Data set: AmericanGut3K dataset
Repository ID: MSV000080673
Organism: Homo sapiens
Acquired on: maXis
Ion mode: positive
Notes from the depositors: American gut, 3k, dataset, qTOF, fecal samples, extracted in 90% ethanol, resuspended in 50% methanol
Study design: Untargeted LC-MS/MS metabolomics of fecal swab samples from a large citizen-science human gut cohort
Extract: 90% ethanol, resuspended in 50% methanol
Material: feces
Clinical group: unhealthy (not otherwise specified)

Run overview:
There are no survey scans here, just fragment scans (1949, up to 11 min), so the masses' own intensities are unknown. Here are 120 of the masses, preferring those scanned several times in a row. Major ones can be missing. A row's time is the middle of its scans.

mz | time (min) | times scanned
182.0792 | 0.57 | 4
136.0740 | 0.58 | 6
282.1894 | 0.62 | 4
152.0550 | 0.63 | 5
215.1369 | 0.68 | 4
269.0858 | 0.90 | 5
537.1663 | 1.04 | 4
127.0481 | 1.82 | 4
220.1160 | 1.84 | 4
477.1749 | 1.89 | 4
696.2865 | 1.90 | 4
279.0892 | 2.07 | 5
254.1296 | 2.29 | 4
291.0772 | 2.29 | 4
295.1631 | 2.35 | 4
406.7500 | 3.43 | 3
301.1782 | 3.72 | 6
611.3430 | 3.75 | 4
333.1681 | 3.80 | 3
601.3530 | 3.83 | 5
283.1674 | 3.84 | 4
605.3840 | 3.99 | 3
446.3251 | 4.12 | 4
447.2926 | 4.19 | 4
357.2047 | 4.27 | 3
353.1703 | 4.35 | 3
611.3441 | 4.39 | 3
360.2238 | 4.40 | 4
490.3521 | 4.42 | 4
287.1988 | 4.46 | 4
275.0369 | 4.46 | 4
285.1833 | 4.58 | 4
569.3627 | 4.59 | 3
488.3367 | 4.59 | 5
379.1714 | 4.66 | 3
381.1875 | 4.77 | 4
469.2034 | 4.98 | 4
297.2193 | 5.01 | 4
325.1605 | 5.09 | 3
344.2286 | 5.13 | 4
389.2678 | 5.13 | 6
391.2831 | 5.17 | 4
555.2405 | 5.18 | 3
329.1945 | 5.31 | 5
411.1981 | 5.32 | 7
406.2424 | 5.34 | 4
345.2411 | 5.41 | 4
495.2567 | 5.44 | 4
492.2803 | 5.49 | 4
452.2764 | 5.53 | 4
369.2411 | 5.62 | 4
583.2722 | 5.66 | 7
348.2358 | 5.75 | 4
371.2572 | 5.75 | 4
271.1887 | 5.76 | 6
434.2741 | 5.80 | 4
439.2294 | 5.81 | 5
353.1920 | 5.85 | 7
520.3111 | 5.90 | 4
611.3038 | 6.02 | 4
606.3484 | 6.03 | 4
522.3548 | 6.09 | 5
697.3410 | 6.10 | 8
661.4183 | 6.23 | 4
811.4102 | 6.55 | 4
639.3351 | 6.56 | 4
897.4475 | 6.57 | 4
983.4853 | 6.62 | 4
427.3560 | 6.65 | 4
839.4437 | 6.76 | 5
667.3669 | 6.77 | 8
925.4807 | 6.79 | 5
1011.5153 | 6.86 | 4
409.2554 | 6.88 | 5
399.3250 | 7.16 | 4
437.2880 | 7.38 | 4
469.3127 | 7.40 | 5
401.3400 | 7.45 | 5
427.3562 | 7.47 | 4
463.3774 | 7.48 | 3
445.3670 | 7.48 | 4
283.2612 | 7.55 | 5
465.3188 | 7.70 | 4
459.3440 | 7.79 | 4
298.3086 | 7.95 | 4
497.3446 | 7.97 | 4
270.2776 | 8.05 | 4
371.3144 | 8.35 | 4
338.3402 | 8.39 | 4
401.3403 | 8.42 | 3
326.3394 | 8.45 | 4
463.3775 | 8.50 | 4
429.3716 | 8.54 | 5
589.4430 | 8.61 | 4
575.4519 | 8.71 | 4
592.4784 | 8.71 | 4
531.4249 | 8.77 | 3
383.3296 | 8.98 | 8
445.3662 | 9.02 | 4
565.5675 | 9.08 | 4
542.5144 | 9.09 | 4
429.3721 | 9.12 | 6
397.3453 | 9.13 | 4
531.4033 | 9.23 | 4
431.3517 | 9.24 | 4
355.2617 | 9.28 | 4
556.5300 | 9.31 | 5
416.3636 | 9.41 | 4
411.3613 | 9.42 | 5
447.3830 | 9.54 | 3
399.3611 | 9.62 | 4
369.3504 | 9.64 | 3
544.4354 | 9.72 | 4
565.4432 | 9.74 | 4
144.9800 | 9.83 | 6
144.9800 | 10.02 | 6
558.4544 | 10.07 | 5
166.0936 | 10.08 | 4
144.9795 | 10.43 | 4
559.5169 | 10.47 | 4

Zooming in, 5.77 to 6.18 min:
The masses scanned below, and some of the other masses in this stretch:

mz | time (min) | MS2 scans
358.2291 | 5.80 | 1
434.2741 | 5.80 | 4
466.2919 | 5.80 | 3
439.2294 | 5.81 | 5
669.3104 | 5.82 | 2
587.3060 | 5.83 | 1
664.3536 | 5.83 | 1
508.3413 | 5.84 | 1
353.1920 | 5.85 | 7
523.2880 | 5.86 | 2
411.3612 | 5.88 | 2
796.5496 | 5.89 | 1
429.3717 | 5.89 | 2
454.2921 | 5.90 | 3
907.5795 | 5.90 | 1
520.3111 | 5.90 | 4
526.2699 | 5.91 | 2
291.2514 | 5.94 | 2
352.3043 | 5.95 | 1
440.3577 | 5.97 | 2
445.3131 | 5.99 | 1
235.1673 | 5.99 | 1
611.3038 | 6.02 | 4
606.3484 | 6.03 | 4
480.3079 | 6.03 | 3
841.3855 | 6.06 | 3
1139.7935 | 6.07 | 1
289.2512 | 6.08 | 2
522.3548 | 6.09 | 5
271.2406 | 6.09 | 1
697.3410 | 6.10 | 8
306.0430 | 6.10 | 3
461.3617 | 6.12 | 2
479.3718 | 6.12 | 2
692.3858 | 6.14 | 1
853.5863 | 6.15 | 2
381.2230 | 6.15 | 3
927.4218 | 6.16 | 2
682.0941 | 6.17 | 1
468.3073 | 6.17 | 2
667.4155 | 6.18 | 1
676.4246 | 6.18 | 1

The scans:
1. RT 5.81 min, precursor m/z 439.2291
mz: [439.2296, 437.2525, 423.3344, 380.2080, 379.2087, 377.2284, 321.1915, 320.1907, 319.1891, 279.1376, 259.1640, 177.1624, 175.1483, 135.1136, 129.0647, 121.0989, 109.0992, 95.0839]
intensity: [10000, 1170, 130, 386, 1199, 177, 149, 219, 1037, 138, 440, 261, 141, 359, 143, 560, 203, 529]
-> Losses from the precursor: C2H4O2 to 379.2087, C6H12O6 to 259.1640.

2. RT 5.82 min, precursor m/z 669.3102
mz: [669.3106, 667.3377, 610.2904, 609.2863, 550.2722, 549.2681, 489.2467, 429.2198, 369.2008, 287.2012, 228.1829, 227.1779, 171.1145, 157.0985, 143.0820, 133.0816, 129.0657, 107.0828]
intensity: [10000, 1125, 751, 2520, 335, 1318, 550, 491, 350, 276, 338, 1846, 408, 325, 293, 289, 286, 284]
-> Losses from the precursor: C2H4O2 to 609.2863, C6H12O6 to 489.2467.

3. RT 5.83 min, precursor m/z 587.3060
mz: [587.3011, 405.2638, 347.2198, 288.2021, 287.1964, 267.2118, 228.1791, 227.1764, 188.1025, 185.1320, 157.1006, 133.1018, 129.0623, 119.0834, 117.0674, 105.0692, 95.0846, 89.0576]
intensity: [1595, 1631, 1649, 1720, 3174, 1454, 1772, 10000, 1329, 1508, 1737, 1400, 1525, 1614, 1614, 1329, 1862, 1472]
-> Tentative composition C29H47O12+. This scan alone may not settle the call. Estimated probability 0.75.
Peaks:
587.3011 precursor
347.2198 C21H31O4+
287.1964 C19H27O2+
227.1764 C17H23+
157.1006 C12H13+
119.0834 C9H11+
117.0674 C9H9+
105.0692 C8H9+
95.0846 C7H11+
89.0576 C4H9O2+

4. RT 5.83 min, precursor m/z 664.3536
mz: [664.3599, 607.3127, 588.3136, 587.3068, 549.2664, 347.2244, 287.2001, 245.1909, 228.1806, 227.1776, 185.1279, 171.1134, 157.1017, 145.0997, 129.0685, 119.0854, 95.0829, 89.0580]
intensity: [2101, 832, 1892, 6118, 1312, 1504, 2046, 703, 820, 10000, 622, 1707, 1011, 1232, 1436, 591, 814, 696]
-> Tentative composition C31H54NO14+. This ion alone may not settle the call. Estimated probability 0.71.
Peaks:
588.3136 C25H50NO14+ (loss of C6H4)
549.2664 C29H41O10+
227.1776 C17H23+
171.1134 C13H15+
145.0997 C11H13+
129.0685 C10H9+
119.0854 C9H11+
89.0580 C4H9O2+

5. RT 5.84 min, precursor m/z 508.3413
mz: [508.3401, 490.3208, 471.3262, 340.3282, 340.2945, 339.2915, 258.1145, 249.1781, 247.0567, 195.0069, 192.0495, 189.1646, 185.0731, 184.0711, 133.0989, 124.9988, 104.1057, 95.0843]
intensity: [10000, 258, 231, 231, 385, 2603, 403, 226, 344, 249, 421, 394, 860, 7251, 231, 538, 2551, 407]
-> Fragments with one fitting formula: 104.1057 C5H14NO+, 95.0843 C7H11+.

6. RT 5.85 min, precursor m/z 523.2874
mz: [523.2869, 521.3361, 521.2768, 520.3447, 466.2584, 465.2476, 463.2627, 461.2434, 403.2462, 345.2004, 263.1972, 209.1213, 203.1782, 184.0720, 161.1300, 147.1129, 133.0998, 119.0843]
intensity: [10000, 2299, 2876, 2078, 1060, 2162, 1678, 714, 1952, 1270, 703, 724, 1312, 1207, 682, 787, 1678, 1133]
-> Losses from the precursor: C2H4O2 to 463.2627. Fragments with one fitting formula: 133.0998 C10H13+, 119.0843 C9H11+.

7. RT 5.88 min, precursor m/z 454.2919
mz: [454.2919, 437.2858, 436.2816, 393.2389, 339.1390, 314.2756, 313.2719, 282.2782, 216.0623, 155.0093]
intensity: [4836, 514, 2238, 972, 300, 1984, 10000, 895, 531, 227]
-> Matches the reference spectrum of LPE 16:0: C21H44NO7P, ion [M+H]+.
Peaks:
454.2919 precursor
313.2719 C19H37O3+

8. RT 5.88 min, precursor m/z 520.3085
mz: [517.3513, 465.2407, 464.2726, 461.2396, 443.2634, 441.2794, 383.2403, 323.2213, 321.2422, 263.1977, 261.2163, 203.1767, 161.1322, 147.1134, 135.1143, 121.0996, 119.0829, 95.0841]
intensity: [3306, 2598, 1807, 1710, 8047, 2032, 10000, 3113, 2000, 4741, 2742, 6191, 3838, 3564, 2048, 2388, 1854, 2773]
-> Tentative composition C25H46NO10+. This scan alone may not settle the call. Estimated probability 0.81.
Peaks:
441.2794 C24H41O7+ (loss of CH5NO3)
383.2403 C21H35O6+
263.1977 C17H27O2+
261.2163 C18H29O+
203.1767 C15H23+
135.1143 C10H15+
121.0996 C9H13+
119.0829 C9H11+
95.0841 C7H11+

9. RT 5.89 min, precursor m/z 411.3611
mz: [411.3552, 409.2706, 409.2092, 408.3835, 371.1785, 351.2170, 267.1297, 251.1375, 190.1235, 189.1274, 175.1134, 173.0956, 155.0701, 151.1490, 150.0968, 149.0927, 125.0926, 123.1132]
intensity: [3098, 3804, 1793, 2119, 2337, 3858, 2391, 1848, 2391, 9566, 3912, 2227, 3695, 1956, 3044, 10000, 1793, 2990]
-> Unassigned.

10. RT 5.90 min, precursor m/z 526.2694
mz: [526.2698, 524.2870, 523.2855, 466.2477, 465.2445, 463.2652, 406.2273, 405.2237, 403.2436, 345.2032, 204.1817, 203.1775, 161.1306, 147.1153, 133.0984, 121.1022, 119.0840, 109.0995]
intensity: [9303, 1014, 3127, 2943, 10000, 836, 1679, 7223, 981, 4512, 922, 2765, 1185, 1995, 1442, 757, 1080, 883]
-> Fragments with one fitting formula: 161.1306 C12H17+, 147.1153 C11H15+, 119.0840 C9H11+.

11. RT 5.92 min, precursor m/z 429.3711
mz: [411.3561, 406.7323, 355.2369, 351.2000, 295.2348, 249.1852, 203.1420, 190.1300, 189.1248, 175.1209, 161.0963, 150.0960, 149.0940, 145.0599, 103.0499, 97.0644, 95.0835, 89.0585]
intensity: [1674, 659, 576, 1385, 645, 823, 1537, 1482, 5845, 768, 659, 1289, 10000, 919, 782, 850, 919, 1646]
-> Tentative composition C29H49O2+. Estimated probability 0.82.
Peaks:
411.3561 C29H47O+ (loss of H2O)
203.1420 C14H19O+
189.1248 C13H17O+
149.0940 C10H13O+
97.0644 C6H9O+
95.0835 C7H11+

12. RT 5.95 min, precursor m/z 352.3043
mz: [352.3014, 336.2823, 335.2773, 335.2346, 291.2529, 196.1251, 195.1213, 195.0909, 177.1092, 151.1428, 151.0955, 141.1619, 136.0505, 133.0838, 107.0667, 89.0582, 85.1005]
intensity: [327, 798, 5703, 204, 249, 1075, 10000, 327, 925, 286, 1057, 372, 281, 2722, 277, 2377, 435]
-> Tentative composition C18H42NO5+. This scan alone may not settle the call. Estimated probability 0.66.
Ranked candidates for C18H38O5 [M+NH4]+:
2-[2-[2-(2-decoxyethoxy)ethoxy]ethoxy]ethanol, CCCCCCCCCCOCCOCCOCCOCCO, p=27%
something else, p=73%
Peaks:
352.3014 precursor
335.2773 C18H39O5+ (loss of NH3)
195.1213 C8H19O5+
151.0955 C6H15O4+
85.1005 C6H13+

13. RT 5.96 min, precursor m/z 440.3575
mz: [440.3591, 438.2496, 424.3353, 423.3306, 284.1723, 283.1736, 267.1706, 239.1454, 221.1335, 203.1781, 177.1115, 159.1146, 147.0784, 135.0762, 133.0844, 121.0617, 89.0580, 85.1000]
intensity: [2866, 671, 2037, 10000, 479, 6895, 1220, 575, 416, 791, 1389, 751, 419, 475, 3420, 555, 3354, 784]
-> Composition C22H50NO7+; not identified further. Estimated probability 0.99. Class: Organooxygen compounds.
Peaks:
283.1736 C12H27O7+
239.1454 C10H23O6+
203.1781 C15H23+
177.1115 C8H17O4+
159.1146 C12H15+
147.0784 C10H11O+
133.0844 C6H13O3+
89.0580 C4H9O2+
85.1000 C6H13+

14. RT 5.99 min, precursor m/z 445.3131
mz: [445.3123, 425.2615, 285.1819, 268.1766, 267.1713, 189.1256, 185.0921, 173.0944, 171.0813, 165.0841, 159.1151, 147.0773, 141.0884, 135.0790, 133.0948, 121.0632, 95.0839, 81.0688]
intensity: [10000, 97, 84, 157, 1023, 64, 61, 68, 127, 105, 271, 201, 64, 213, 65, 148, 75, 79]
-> Fragments with one fitting formula: 159.1151 C12H15+, 133.0948 C5H13N2O2+, 81.0688 C6H9+.

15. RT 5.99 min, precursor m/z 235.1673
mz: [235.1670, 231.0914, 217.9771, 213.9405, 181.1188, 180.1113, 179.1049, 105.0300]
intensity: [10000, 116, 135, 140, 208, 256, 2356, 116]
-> C15H23O2+; most likely C15H22O2 as [M+H]+. No structure assigned. Estimated probability 0.83.
Peaks:
235.1670 precursor
181.1188 C11H17O2+ (loss of C4H6)
179.1049 C11H15O2+ (loss of C4H8)

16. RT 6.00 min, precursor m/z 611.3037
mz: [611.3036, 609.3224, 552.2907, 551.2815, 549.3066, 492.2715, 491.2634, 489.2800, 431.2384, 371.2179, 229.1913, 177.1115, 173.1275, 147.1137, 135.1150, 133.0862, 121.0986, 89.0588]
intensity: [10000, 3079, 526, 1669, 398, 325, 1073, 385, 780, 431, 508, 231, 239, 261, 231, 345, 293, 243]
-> Losses from the precursor: C2H4O2 to 551.2815, C6H12O6 to 431.2384. Fragments with one fitting formula: 135.1150 C10H15+, 89.0588 C4H9O2+.

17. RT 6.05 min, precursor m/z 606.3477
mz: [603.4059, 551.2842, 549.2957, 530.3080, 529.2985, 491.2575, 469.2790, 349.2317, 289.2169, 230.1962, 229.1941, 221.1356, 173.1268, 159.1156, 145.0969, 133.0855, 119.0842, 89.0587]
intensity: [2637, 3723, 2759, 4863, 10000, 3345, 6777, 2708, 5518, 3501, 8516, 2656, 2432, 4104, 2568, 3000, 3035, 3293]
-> Tentative composition C29H52NO12+. This scan alone may not settle the call. Estimated probability 0.75.
Peaks:
530.3080 C23H48NO12+ (loss of C6H4)
529.2985 C27H45O10+ (loss of C2H7NO2)
491.2575 C27H39O8+
349.2317 C21H33O4+
229.1941 C17H25+
221.1356 C10H21O5+
159.1156 C12H15+
133.0855 C6H13O3+
119.0842 C9H11+
89.0587 C4H9O2+

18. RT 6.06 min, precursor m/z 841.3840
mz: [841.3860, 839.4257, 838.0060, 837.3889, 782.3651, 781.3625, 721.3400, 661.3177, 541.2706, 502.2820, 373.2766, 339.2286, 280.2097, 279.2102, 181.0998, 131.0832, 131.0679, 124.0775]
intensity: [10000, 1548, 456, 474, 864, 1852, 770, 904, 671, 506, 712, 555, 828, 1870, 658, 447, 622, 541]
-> Losses from the precursor: C2H4O2 to 781.3625, C6H12O6 to 661.3177.

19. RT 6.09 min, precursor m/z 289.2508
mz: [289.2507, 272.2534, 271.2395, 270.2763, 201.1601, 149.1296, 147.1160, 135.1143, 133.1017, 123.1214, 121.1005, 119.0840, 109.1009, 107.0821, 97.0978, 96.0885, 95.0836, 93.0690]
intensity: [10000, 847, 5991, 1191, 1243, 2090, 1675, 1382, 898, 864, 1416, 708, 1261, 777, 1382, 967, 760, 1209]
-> Composition C20H33O+; not identified further. Estimated probability 1.00.
Peaks:
289.2507 precursor
271.2395 C20H31+ (loss of H2O)
201.1601 C15H21+ (loss of C5H12O)
149.1296 C11H17+
147.1160 C11H15+
135.1143 C10H15+
121.1005 C9H13+
119.0840 C9H11+
109.1009 C8H13+
95.0836 C7H11+
93.0690 C7H9+

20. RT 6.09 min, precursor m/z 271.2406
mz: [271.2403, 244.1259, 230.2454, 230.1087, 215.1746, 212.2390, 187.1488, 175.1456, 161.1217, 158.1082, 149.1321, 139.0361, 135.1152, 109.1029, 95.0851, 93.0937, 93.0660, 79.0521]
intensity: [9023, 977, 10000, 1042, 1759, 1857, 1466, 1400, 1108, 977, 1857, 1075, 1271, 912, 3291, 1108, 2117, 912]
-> Composition C20H31+; not identified further. This scan alone may not settle the call. Some main peaks are unassigned, so the spectrum may be mixed.

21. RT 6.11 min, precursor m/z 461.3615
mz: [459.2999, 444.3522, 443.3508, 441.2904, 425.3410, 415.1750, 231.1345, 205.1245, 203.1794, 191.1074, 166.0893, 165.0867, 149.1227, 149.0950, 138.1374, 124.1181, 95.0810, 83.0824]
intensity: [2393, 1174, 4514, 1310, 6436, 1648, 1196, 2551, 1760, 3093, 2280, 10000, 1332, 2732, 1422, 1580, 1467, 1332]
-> Composition C29H49O4+; not identified further. This scan alone may not settle the call. Some main peaks are unassigned, so the spectrum may be mixed.

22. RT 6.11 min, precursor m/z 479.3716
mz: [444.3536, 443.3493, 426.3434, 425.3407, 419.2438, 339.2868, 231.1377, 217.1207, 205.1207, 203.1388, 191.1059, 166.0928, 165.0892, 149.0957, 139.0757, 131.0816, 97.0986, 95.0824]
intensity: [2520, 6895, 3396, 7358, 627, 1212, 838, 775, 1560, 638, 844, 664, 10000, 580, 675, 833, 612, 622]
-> C29H51O5+; most likely C29H50O5 as [M+H]+. No structure assigned. Estimated probability 0.96. Class: Prenol lipids.
Ranked candidates for C29H50O5 [M+H]+:
Cc1c(C)c2c(c(C)c1O)CCC(C)(CCCC(C)CCCC(C)(O)CCC(O)C(C)(C)O)O2, p=29%
Cc1c(C)c2c(c(C)c1O)CCC(C)(CCCC(CO)CCCC(CO)CCCC(C)CO)O2, p=7%
CCC(O)C(O)CCC(C)(O)CCCC(C)CCCC1(C)CCc2c(C)c(O)c(C)c(C)c2O1, p=6%
something else, p=58%
Peaks:
443.3493 C29H47O3+ (loss of 2 H2O)
339.2868 C21H39O3+
217.1207 C14H17O2+
205.1207 C13H17O2+
191.1059 C12H15O2+
165.0892 C10H13O2+

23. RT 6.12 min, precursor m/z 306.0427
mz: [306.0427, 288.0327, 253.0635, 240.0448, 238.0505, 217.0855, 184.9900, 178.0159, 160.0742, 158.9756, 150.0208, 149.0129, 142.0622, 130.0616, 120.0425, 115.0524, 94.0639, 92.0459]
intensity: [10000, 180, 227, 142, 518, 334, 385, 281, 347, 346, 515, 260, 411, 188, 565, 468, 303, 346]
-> C16H14Cl2NO+; most likely C16H13Cl2NO as [M+H]+. No structure assigned. Estimated probability 0.96.
Peaks:
306.0427 precursor
288.0327 C16H12Cl2N+ (loss of H2O)
184.9900 C9H7Cl2+
160.0742 C10H10NO+
158.9756 C7H5Cl2+
149.0129 C9H6Cl+
142.0622 C10H8N+
120.0425 C7H6NO+
115.0524 C9H7+
94.0639 C6H8N+

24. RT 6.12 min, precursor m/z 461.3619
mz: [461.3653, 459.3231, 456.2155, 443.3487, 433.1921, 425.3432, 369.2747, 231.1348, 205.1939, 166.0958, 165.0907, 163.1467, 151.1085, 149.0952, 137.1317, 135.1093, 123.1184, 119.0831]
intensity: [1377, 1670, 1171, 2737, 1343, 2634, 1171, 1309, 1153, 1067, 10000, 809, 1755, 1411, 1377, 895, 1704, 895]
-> Elutes with scan 22, and together they fit one molecule, C29H50O5, as [M+H]+ there and [M+H-H2O]+ here. The ion is then C29H49O4+.

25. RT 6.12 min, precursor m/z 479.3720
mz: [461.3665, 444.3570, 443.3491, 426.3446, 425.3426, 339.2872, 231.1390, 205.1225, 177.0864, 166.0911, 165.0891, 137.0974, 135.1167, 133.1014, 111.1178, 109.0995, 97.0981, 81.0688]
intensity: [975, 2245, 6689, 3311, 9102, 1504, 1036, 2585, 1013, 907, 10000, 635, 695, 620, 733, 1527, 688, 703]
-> Composition C29H51O5+; not identified further. This scan alone may not settle the call. Estimated probability 0.93.
Peaks:
443.3491 C29H47O3+ (loss of 2 H2O)
339.2872 C21H39O3+
165.0891 C10H13O2+
109.0995 C8H13+
81.0688 C6H9+

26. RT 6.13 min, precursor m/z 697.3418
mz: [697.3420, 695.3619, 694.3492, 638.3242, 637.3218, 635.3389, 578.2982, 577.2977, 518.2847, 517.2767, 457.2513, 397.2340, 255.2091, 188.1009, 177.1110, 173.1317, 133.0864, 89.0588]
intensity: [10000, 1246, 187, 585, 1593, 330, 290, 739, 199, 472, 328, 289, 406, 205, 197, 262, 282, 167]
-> Losses from the precursor: C2H4O2 to 637.3218, C6H12O6 to 517.2767. Fragments with one fitting formula: 89.0588 C4H9O2+.

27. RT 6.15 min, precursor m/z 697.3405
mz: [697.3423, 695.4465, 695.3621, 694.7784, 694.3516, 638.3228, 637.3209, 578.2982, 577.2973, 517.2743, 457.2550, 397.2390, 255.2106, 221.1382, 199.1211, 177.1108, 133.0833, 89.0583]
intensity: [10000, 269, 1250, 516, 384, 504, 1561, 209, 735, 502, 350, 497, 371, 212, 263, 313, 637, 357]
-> Losses from the precursor: C2H4O2 to 637.3209, C6H12O6 to 517.2743. Fragments with one fitting formula: 89.0583 C4H9O2+.

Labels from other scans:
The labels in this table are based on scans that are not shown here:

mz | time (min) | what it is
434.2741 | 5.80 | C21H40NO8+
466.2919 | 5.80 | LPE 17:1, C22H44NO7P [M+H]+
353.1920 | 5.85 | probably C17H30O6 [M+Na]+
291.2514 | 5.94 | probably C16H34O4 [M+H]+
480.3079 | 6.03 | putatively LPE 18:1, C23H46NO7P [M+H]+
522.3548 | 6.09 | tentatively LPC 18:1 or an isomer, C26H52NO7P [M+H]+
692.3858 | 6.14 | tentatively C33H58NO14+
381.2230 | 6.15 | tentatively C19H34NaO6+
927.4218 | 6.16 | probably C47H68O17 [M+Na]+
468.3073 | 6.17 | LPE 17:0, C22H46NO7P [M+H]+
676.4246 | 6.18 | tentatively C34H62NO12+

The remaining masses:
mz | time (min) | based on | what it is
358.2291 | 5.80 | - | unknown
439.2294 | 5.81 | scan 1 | unknown
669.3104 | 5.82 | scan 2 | unknown
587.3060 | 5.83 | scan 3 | tentatively C29H47O12+
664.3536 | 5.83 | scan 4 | tentatively C31H54NO14+
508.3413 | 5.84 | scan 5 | unknown
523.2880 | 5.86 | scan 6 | unknown
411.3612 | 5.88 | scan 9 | unknown
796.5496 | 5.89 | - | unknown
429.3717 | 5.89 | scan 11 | tentatively C29H49O2+
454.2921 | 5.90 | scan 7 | putatively LPE 16:0, C21H44NO7P [M+H]+
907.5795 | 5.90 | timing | probably [2M+H]+ of the molecule that gives 454.2921 (putatively LPE 16:0)
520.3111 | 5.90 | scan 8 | tentatively C25H46NO10+
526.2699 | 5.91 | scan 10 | unknown
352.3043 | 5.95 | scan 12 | tentatively C18H42NO5+
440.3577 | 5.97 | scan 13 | C22H50NO7+
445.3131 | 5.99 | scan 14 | unknown
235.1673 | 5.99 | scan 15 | probably C15H22O2 [M+H]+
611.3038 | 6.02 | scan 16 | unknown
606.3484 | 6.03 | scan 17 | tentatively C29H52NO12+
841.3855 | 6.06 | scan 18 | unknown
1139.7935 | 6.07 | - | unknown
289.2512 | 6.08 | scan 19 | C20H33O+
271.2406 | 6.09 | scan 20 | probably C20H31+ (the spectrum may be mixed)
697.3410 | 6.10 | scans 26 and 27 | unknown
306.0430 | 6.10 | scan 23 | probably C16H13Cl2NO [M+H]+
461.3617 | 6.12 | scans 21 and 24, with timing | probably [M+H-H2O]+ of the molecule that gives 479.3718 (C29H50O5)
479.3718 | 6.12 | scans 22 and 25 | probably C29H50O5 [M+H]+
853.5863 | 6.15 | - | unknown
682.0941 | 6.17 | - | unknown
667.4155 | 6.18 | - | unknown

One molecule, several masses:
- At 5.90 min, 2 masses probably come from one molecule, putatively LPE 16:0 (C21H44NO7P): 454.2921 [M+H]+ and 907.5795 [2M+H]+.
- At 6.12 min, 2 masses probably come from one molecule, C29H50O5: 479.3718 [M+H]+ and 461.3617 [M+H-H2O]+.